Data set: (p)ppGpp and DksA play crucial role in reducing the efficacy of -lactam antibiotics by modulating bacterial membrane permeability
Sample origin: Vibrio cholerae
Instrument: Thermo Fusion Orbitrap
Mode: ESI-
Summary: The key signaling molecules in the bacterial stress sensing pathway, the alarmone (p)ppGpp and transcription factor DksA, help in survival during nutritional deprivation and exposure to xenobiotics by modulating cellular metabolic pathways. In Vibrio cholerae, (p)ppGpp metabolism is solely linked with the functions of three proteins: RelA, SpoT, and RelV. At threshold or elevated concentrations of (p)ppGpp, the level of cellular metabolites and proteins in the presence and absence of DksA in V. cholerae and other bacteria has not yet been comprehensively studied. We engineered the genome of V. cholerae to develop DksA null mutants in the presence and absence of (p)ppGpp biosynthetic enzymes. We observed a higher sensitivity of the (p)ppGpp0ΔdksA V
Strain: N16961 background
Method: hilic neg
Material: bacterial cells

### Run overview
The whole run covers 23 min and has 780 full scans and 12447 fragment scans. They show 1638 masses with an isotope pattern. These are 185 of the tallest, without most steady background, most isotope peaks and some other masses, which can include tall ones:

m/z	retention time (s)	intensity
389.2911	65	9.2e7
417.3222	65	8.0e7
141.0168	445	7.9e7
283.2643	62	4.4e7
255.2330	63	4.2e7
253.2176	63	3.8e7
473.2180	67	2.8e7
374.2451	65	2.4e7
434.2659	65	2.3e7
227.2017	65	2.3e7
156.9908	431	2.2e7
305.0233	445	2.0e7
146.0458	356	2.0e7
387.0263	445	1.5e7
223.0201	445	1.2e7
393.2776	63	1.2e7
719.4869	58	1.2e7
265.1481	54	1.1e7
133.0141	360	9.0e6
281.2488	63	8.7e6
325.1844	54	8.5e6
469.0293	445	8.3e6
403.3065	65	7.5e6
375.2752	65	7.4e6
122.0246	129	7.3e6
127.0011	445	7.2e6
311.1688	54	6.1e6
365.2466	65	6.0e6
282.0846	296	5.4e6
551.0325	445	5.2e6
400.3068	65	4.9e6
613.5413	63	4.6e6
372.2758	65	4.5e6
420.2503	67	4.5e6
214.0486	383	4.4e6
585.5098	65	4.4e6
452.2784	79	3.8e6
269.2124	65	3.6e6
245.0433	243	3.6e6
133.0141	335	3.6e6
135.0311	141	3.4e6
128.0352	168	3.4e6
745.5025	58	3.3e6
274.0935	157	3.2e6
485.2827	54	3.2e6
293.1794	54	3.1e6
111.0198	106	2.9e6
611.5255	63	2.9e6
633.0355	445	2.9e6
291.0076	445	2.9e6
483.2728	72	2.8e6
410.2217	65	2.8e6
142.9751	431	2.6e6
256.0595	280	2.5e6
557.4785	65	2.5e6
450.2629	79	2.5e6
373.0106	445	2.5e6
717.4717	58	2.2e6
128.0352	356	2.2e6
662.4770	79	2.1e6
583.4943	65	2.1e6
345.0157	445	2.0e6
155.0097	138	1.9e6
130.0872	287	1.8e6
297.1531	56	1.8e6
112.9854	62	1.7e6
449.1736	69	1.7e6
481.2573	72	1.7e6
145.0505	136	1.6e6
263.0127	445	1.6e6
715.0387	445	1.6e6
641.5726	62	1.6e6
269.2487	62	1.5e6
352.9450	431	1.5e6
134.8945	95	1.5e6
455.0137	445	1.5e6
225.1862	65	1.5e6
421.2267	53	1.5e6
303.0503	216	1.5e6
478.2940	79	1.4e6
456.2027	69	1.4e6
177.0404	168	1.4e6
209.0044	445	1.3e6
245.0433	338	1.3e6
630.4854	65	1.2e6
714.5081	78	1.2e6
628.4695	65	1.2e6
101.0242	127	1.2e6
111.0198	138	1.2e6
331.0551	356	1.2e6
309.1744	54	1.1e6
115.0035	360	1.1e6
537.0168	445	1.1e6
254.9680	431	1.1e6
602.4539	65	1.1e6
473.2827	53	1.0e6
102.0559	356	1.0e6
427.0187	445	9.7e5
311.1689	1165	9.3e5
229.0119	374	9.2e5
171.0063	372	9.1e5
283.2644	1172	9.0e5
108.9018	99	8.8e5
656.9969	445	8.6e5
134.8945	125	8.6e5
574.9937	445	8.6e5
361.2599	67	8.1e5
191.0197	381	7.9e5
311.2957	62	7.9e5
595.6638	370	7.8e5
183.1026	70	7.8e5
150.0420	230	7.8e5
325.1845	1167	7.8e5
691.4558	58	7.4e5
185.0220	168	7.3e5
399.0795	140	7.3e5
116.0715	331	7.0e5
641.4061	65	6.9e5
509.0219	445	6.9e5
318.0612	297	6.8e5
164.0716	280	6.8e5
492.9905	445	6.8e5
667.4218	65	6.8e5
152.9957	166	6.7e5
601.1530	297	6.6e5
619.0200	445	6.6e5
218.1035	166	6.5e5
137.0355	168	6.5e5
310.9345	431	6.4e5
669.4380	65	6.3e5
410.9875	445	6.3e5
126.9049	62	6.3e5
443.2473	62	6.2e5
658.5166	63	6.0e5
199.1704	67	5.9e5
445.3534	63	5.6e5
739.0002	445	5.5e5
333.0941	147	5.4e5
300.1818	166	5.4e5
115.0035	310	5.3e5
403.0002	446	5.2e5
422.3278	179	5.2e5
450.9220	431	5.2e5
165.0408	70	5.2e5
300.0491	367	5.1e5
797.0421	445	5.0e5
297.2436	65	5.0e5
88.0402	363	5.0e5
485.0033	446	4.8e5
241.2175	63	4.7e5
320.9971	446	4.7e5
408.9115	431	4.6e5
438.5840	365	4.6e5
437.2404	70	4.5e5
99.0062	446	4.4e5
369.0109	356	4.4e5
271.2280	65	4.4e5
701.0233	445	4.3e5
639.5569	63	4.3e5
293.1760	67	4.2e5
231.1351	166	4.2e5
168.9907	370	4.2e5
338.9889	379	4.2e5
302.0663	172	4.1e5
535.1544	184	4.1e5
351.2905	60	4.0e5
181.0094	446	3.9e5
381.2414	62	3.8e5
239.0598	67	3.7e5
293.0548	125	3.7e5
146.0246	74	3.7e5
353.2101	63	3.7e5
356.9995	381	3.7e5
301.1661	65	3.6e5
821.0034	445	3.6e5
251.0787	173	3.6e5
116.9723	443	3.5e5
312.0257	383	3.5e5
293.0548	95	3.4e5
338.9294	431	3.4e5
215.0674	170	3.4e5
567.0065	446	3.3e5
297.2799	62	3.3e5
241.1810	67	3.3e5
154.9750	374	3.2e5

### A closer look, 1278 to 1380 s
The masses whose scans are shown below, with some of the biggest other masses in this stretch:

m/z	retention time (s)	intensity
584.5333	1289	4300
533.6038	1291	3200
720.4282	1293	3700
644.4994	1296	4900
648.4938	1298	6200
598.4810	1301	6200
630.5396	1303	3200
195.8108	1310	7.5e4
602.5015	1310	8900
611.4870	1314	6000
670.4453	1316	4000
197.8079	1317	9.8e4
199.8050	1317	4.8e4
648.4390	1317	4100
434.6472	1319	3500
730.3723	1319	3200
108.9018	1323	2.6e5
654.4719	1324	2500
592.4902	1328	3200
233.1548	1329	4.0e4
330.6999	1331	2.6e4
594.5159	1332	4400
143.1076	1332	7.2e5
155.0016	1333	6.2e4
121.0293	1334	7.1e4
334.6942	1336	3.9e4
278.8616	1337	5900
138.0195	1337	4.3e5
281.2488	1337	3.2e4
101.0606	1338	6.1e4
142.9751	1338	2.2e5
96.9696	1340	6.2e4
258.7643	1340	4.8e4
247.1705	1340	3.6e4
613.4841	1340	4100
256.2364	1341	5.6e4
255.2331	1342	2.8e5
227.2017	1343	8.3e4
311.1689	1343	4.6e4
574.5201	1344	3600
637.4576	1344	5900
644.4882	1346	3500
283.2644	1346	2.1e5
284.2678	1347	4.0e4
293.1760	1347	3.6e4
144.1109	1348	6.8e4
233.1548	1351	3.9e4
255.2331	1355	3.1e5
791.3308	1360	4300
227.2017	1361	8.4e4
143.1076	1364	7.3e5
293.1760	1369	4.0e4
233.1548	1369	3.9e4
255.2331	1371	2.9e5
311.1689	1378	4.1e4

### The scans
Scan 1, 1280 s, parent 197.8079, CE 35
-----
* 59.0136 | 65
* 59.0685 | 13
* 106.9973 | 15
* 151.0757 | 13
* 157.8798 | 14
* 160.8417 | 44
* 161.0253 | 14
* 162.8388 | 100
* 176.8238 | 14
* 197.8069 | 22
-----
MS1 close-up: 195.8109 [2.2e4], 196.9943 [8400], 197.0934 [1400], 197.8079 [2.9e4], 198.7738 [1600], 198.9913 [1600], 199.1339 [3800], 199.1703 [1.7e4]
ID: Likely inorganic or metal-containing ion. A better scan would help confirm this. Estimated probability 0.78.

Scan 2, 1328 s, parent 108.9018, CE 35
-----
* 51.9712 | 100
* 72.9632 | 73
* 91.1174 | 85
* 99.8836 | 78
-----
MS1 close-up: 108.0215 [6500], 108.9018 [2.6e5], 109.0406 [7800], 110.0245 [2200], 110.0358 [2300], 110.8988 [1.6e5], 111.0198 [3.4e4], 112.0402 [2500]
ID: Likely inorganic or metal-containing ion. Estimated probability 0.65.

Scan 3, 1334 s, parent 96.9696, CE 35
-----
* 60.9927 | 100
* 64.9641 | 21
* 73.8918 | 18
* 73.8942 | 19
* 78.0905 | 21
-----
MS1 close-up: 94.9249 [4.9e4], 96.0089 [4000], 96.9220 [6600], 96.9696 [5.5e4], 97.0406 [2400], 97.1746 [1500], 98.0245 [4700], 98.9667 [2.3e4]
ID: Best ion formula, uncertain: CH2ClO3-. A better scan would help confirm this. Estimated probability 0.88.
Peaks:
m/z 60.9927 CHO3- (loss of HCl)
Ranked candidates:
Carbonic acid, O=C(O)O as [M+Cl]- (0.20)
chloromethanetriol, OC(O)(O)Cl as [M-H]- (0.09)
none of these (0.71)

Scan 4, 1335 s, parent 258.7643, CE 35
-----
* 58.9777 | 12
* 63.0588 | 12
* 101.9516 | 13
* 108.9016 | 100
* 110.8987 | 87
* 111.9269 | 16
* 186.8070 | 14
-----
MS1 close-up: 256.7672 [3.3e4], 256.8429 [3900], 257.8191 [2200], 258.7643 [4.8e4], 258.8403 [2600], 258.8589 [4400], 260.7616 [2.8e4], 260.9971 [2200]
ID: Likely inorganic or metal-containing ion. A better scan would help confirm this. Estimated probability 0.78.

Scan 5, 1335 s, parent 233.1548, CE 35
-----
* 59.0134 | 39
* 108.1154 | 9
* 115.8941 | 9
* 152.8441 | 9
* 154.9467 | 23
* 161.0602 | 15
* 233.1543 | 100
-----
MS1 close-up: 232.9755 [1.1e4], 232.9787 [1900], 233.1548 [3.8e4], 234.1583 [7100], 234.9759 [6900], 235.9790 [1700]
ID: Ion C15H21O2-, likely [M-H]- of C15H22O2; structure open. Estimated probability 0.80.
Peaks:
m/z 233.1543 precursor
m/z 161.0602 C10H9O2- (loss of C5H12)
m/z 59.0134 C2H3O2-

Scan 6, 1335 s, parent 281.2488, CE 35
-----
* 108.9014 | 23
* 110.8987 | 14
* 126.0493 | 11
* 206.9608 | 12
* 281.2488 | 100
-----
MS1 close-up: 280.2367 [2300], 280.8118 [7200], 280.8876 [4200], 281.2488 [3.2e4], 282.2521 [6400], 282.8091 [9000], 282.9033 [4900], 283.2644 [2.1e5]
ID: Best ion formula, uncertain: C18H33O2-.

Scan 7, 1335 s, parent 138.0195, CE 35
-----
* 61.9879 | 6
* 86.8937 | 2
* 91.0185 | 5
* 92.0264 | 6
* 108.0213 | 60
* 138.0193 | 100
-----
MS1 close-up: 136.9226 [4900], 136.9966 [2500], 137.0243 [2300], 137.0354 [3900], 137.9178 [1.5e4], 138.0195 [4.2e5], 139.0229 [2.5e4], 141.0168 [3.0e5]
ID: Ion C6H4NO3-, likely [M-H]- of C6H5NO3; structure open.

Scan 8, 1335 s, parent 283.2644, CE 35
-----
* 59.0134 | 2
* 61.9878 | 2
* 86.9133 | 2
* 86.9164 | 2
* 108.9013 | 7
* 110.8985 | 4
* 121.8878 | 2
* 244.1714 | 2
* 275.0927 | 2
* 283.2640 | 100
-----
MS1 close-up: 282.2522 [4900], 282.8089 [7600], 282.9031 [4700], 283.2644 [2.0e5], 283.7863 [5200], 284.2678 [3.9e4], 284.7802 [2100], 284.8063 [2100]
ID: Best ion formula, uncertain: C18H35O2-.

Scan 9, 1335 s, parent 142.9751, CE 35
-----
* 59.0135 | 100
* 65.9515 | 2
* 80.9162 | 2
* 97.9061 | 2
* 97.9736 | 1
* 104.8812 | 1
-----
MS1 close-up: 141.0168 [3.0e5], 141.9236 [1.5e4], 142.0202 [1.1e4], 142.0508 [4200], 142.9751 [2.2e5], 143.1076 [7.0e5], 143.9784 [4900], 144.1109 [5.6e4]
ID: Best ion formula, uncertain: C2H4ClO5-. This ion alone may not settle the call. Estimated probability 0.70. The spectrum may be mixed.

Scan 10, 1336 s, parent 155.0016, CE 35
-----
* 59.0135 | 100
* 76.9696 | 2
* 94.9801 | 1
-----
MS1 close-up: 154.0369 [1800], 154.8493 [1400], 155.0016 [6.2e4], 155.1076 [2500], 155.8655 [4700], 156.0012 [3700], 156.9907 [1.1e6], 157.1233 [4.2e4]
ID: Best ion formula, uncertain: C3H7O5S-. The call may need more than this one scan. Estimated probability 0.81.
Peaks:
m/z 59.0135 C2H3O2- (loss of CH4O3S)
Ranked candidates for C3H8O5S [M-H]-:
LLQ, O=S(=O)(O)CC(O)CO (0.45)
2,2-dihydroxypropane-1-sulfonic acid, CC(O)(O)CS(=O)(=O)O (0.03)
none of these (0.52)

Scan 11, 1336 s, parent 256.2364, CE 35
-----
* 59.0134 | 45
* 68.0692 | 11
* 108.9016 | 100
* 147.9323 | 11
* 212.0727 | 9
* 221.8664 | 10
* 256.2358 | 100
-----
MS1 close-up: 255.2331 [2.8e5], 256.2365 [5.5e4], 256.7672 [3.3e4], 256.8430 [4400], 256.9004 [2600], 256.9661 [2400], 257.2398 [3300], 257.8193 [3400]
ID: Composition C16H31O2-; not identified further. What was isolated is the M+1 isotope of that ion.

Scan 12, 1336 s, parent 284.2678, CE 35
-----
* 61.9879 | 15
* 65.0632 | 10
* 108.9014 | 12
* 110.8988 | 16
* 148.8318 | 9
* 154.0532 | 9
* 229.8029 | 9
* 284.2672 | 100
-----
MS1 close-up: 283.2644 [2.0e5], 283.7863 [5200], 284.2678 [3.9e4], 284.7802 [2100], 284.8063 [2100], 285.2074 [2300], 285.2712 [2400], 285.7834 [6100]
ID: Best ion formula, uncertain: C18H35O2-. What was isolated is the M+1 isotope of that ion.

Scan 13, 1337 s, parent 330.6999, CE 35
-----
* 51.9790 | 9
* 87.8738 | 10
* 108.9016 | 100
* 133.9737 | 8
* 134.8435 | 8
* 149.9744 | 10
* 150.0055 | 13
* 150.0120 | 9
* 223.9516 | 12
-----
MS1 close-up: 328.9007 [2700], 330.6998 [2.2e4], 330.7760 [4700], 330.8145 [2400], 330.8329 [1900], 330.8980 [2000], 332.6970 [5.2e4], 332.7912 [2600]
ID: Likely inorganic or metal-containing ion. Estimated probability 0.80.

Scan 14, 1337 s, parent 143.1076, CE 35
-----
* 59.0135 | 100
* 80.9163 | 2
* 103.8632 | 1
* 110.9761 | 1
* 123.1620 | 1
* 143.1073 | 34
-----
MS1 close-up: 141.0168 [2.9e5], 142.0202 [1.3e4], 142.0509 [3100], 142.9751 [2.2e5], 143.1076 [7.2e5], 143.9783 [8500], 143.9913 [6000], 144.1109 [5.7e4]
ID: Ion C8H15O2-, likely [M-H]- of C8H16O2; structure open. Estimated probability 0.73.
Peaks:
m/z 143.1073 precursor
m/z 59.0135 C2H3O2- (loss of C6H12)
Ranked candidates for C8H16O2 [M-H]-:
Hexyl acetate, CCCCCCOC(C)=O (0.25)
none of these (0.75)

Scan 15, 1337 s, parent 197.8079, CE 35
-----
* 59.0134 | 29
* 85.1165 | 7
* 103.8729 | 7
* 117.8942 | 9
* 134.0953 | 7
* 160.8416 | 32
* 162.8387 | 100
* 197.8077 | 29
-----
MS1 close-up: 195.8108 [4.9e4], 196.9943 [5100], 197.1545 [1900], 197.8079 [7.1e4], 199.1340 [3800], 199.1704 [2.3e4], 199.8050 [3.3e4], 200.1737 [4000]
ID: Likely inorganic or metal-containing ion. Estimated probability 0.80.

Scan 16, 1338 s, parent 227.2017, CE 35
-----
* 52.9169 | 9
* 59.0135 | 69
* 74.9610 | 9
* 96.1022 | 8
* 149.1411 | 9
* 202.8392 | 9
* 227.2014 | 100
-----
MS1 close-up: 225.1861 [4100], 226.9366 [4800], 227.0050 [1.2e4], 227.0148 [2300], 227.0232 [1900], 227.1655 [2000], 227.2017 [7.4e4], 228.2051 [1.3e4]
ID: Ion C14H27O2-, likely [M-H]- of C14H28O2; structure open. Estimated probability 0.95.
Peaks:
m/z 227.2014 precursor
m/z 59.0135 C2H3O2-
Ranked candidates for C14H28O2 [M-H]-:
Dodecyl acetate, CCCCCCCCCCCCOC(C)=O (0.25)
dodecan-6-yl acetate, CCCCCCC(CCCCC)OC(C)=O (0.03)
none of these (0.72)

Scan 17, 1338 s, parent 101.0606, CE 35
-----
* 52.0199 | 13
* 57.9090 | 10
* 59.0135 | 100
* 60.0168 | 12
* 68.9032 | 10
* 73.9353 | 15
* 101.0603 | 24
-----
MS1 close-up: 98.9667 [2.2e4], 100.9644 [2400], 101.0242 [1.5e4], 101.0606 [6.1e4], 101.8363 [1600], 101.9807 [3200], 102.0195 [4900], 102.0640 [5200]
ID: Composition C5H9O2-; not identified further. Estimated probability 0.91.
Peaks:
m/z 101.0603 precursor
m/z 59.0135 C2H3O2- (loss of C3H6)
Ranked candidates for C5H10O2 [M-H]-:
Propyl acetate, CCCOC(C)=O (0.12)
Isopropyl acetate, CC(=O)OC(C)C (0.12)
Methyl butyrate, CCCC(=O)OC (0.05)
none of these (0.71)

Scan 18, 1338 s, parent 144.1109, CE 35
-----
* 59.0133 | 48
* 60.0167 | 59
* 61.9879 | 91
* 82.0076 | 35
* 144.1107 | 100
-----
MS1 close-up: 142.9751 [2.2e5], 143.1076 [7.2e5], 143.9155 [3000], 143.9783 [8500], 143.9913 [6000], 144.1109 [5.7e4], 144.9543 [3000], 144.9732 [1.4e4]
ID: Best ion formula, uncertain: C8H15O2-. What was isolated is the M+1 isotope of that ion.

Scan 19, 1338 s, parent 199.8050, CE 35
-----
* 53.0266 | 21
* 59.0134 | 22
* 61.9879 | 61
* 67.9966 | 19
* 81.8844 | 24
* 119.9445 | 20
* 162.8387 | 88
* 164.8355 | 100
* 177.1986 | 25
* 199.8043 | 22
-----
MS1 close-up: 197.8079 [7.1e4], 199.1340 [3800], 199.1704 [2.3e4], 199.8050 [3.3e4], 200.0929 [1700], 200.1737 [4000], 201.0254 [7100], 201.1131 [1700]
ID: Likely inorganic or metal-containing ion. Estimated probability 0.80.

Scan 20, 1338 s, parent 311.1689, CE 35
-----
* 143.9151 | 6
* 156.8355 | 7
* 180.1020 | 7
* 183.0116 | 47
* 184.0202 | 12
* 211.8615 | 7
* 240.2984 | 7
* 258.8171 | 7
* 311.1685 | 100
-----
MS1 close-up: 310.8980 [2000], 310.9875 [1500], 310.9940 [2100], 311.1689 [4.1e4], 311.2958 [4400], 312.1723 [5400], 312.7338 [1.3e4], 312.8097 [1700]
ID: Best ion formula, uncertain: C17H27O3S-. Estimated probability 0.55.
Peaks:
m/z 311.1685 precursor
m/z 184.0202 C8H8O3S-•
m/z 183.0116 C8H7O3S-
Ranked candidates for C17H28O3S [M-H]-:
4-undecylbenzenesulfonic acid, CCCCCCCCCCCc1ccc(S(=O)(=O)O)cc1 (0.16)
4-undecan-3-ylbenzenesulfonic acid, CCCCCCCCC(CC)c1ccc(S(=O)(=O)O)cc1 (0.06)
C11-LAS, CCCCCCC(CCCC)c1ccc(S(=O)(=O)O)cc1 (0.03)
none of these (0.75)

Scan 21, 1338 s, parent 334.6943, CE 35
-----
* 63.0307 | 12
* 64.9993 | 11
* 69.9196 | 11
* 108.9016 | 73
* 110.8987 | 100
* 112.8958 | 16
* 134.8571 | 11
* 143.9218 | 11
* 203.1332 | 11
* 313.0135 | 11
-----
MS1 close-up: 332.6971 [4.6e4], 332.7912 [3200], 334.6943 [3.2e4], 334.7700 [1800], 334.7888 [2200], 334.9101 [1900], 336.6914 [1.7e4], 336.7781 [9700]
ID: Likely inorganic or metal-containing ion. Estimated probability 0.80.

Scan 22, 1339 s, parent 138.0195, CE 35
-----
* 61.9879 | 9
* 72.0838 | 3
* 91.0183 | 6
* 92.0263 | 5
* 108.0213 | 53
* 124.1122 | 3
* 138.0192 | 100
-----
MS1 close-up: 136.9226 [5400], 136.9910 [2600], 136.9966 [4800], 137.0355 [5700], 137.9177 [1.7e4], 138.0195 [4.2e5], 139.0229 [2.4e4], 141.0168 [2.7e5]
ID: Composition C6H4NO3-; not identified further.

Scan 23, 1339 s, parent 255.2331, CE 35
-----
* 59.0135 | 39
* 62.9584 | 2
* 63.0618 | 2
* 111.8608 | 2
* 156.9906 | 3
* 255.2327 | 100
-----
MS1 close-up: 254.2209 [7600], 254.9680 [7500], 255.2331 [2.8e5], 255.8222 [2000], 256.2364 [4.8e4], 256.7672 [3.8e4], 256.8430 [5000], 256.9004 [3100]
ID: Ion C16H31O2-, likely [M-H]- of C16H32O2; structure open. Estimated probability 0.79.
Peaks:
m/z 255.2327 precursor
m/z 59.0135 C2H3O2-
Ranked candidates for C16H32O2 [M-H]-:
tetradecan-2-yl acetate, CCCCCCCCCCCCC(C)OC(C)=O (0.09)
tetradecan-6-yl acetate, CCCCCCCCC(CCCCC)OC(C)=O (0.07)
tetradecan-7-yl acetate, CCCCCCCC(CCCCCC)OC(C)=O (0.06)
none of these (0.78)

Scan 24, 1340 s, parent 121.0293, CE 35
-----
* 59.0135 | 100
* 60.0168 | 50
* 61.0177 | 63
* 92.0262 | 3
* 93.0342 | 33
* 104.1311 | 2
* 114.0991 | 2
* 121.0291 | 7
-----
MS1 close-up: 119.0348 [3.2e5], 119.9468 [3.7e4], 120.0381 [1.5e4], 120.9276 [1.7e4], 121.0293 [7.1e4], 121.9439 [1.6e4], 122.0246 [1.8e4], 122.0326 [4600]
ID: Ion C7H5O2-, likely [M-H]- of C7H6O2; structure open.

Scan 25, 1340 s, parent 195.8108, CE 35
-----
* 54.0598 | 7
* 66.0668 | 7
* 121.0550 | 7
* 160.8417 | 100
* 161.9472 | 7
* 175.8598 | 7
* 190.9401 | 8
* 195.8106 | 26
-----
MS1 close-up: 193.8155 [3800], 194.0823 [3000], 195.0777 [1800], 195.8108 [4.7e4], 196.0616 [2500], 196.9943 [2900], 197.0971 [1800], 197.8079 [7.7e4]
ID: Likely inorganic or metal-containing ion. Estimated probability 0.65.

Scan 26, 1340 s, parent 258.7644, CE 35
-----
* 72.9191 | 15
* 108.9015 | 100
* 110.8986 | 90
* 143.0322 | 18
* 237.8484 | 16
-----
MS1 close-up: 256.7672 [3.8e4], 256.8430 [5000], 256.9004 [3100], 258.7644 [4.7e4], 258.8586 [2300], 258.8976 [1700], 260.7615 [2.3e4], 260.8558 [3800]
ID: Likely inorganic or metal-containing ion. Estimated probability 0.65.

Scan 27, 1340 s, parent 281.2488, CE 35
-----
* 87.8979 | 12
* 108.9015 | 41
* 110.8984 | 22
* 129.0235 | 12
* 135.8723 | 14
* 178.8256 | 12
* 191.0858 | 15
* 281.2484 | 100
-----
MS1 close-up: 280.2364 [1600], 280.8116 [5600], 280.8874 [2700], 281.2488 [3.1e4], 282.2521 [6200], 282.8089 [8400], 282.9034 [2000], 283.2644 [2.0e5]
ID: Composition C18H33O2-; not identified further. Some main peaks are unassigned, so the spectrum may be mixed.

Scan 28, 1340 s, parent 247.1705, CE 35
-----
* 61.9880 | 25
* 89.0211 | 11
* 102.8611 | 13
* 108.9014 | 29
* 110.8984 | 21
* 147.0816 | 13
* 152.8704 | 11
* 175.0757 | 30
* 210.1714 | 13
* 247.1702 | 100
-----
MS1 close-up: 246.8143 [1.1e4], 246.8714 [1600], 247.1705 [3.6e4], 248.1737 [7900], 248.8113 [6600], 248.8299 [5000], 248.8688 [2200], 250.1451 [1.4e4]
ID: Best ion formula, uncertain: C16H23O2-.

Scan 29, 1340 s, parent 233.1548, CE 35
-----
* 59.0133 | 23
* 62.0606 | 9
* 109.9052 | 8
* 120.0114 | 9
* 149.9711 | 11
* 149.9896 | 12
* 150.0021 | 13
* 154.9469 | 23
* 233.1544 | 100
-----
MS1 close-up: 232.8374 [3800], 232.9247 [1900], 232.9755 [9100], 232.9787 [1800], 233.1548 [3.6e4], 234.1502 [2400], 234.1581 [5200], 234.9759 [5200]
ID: Composition C15H21O2-; not identified further. A better scan would help confirm this.

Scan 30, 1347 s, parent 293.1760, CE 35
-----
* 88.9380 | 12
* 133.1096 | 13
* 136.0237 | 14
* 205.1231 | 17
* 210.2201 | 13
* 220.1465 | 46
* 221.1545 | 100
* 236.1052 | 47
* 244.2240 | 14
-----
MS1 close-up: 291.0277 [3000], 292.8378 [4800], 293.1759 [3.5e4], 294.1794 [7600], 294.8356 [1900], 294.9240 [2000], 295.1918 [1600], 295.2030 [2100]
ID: Composition C17H25O4-; not identified further. Estimated probability 1.00.
Peaks:
m/z 236.1052 C13H16O4-•
m/z 221.1545 C14H21O2- (loss of C3H4O2)
m/z 220.1465 C14H20O2-•
m/z 205.1231 C13H17O2- (loss of C4H8O2)

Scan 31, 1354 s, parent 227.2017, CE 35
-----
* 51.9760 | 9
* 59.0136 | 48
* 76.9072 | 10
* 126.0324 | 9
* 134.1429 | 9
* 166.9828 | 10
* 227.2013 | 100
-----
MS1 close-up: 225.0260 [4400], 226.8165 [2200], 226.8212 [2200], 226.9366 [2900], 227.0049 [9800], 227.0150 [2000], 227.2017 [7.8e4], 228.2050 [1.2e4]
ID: Ion C14H27O2-, likely [M-H]- of C14H28O2; structure open. Estimated probability 0.95.
Peaks:
m/z 227.2013 precursor
m/z 59.0136 C2H3O2-
Ranked candidates for C14H28O2 [M-H]-:
Dodecyl acetate, CCCCCCCCCCCCOC(C)=O (0.19)
dodecan-6-yl acetate, CCCCCCC(CCCCC)OC(C)=O (0.03)
none of these (0.78)

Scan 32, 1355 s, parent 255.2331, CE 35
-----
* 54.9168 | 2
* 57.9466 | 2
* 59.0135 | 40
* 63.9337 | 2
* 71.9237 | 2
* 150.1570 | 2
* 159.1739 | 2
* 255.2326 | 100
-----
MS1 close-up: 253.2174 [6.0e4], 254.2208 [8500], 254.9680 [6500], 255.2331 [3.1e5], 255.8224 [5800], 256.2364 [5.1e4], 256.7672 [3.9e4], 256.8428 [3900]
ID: Composition C16H31O2-; not identified further. Estimated probability 0.95.
Peaks:
m/z 255.2326 precursor
m/z 59.0135 C2H3O2-
Ranked candidates for C16H32O2 [M-H]-:
tetradecan-2-yl acetate, CCCCCCCCCCCCC(C)OC(C)=O (0.08)
tetradecan-6-yl acetate, CCCCCCCCC(CCCCC)OC(C)=O (0.05)
tetradecan-7-yl acetate, CCCCCCCC(CCCCCC)OC(C)=O (0.05)
none of these (0.82)

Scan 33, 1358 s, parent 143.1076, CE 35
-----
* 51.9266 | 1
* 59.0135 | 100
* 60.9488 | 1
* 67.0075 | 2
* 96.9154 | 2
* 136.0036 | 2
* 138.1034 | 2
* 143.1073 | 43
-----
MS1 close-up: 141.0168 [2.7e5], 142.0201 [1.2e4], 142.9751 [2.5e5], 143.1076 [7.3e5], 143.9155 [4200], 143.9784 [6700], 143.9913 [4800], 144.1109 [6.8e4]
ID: Ion C8H15O2-, likely [M-H]- of C8H16O2; structure open. Estimated probability 0.95.
Peaks:
m/z 143.1073 precursor
m/z 59.0135 C2H3O2- (loss of C6H12)
Ranked candidates for C8H16O2 [M-H]-:
Hexyl acetate, CCCCCCOC(C)=O (0.25)
none of these (0.75)

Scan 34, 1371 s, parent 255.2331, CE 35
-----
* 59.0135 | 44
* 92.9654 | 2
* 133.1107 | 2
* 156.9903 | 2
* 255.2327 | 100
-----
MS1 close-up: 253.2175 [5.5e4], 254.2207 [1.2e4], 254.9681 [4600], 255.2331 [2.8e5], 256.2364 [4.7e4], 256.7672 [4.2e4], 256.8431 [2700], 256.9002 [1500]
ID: Ion C16H31O2-, likely [M-H]- of C16H32O2; structure open. Estimated probability 0.94. Likely class: Fatty Acyls.
Peaks:
m/z 255.2327 precursor
m/z 59.0135 C2H3O2-

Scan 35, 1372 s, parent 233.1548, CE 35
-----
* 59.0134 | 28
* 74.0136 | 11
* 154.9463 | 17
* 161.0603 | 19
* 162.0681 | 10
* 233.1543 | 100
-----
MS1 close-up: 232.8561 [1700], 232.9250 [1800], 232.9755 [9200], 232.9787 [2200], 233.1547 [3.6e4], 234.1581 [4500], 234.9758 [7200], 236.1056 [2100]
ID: Composition C15H21O2-; not identified further. Estimated probability 0.99.
Peaks:
m/z 233.1543 precursor
m/z 162.0681 C10H10O2-•
m/z 161.0603 C10H9O2- (loss of C5H12)
m/z 59.0134 C2H3O2-

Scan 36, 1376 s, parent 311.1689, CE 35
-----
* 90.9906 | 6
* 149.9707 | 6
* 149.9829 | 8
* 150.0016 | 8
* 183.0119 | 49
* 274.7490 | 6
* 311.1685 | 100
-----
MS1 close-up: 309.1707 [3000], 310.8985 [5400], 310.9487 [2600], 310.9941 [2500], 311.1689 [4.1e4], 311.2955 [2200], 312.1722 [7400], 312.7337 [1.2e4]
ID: Ion C17H27O3S-, likely [M-H]- of C17H28O3S; structure open. Estimated probability 0.92. Likely class: Benzene and substituted derivatives.
Peaks:
m/z 311.1685 precursor
m/z 183.0119 C8H7O3S-
Ranked candidates for C17H28O3S [M-H]-:
4-undecan-3-ylbenzenesulfonic acid, CCCCCCCCC(CC)c1ccc(S(=O)(=O)O)cc1 (0.06)
C11-LAS, CCCCCCC(CCCC)c1ccc(S(=O)(=O)O)cc1 (0.06)
4-undecan-4-ylbenzenesulfonic acid, CCCCCCCC(CCC)c1ccc(S(=O)(=O)O)cc1 (in silico) (0.03)
4-undecylbenzenesulfonic acid, CCCCCCCCCCCc1ccc(S(=O)(=O)O)cc1 (0.03)
none of these (0.82)

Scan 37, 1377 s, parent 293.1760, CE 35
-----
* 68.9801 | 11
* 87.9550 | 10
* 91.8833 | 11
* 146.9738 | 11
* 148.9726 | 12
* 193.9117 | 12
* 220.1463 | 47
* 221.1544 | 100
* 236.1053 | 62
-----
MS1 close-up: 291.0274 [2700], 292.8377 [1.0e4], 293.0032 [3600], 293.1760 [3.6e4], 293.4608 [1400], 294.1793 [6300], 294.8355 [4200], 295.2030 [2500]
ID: Composition C17H25O4-; not identified further. Estimated probability 1.00.
Peaks:
m/z 236.1053 C13H16O4-•
m/z 221.1544 C14H21O2- (loss of C3H4O2)
m/z 220.1463 C14H20O2-•

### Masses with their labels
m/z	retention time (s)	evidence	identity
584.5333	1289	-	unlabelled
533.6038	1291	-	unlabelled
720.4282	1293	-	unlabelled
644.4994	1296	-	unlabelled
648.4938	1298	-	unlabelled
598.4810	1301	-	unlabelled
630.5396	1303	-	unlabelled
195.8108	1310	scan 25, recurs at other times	probably an inorganic or metal-containing ion (perhaps background, or a peak's tail)
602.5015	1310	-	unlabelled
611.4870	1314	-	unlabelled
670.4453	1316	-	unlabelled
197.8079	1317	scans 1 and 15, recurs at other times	probably an inorganic or metal-containing ion (perhaps background, or a peak's tail)
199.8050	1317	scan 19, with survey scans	probably an isotope peak of 197.8079
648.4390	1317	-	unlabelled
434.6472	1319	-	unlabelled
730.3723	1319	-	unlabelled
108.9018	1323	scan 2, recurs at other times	probably an inorganic or metal-containing ion (perhaps background, or a peak's tail)
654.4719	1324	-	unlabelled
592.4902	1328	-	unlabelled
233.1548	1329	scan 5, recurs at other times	probably C15H22O2 [M-H]- (perhaps background, or a peak's tail)
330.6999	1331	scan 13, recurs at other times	probably an inorganic or metal-containing ion (perhaps background, or a peak's tail)
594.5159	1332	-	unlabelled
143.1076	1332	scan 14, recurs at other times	probably C8H16O2 [M-H]- (perhaps background, or a peak's tail)
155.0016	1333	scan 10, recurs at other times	tentatively C3H7O5S- (perhaps background, or a peak's tail)
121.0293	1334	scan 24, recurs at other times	probably C7H6O2 [M-H]- (perhaps background, or a peak's tail)
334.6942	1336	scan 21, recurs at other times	probably an inorganic or metal-containing ion (perhaps background, or a peak's tail)
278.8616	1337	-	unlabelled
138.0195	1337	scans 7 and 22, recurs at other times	probably C6H5NO3 [M-H]- (perhaps background, or a peak's tail)
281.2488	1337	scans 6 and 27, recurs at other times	tentatively C18H33O2- (perhaps background, or a peak's tail)
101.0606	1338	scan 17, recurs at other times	C5H9O2- (perhaps background, or a peak's tail)
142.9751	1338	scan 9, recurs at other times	tentatively C2H4ClO5- (the spectrum may be mixed) (perhaps background, or a peak's tail)
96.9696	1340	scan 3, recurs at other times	tentatively CH2ClO3- (perhaps background, or a peak's tail)
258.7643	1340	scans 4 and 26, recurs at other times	probably an inorganic or metal-containing ion (perhaps background, or a peak's tail)
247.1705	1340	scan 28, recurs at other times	tentatively C16H23O2- (perhaps background, or a peak's tail)
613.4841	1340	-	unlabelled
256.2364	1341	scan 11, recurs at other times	perhaps an isotope peak of C16H31O2- (perhaps background, or a peak's tail)
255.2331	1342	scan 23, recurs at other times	probably C16H32O2 [M-H]- (perhaps background, or a peak's tail)
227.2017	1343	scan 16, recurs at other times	probably C14H28O2 [M-H]- (perhaps background, or a peak's tail)
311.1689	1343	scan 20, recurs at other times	tentatively C17H27O3S- (perhaps background, or a peak's tail)
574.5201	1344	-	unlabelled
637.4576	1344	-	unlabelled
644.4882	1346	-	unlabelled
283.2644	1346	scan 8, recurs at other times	tentatively C18H35O2- (perhaps background, or a peak's tail)
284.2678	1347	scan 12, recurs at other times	perhaps an isotope peak of C18H35O2- (perhaps background, or a peak's tail)
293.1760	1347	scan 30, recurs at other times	C17H25O4- (perhaps background, or a peak's tail)
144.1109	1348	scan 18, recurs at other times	perhaps an isotope peak of C8H15O2- (perhaps background, or a peak's tail)
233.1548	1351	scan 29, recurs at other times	probably C15H21O2- (perhaps background, or a peak's tail)
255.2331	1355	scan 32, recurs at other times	C16H31O2- (perhaps background, or a peak's tail)
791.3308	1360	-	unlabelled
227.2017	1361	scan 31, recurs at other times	probably C14H28O2 [M-H]- (perhaps background, or a peak's tail)
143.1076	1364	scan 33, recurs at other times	probably C8H16O2 [M-H]- (perhaps background, or a peak's tail)
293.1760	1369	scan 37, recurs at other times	C17H25O4- (perhaps background, or a peak's tail)
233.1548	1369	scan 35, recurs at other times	C15H21O2- (perhaps background, or a peak's tail)
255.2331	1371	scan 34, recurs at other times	probably C16H32O2 [M-H]- (perhaps background, or a peak's tail)
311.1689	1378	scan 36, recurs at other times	probably C17H28O3S [M-H]- (perhaps background, or a peak's tail)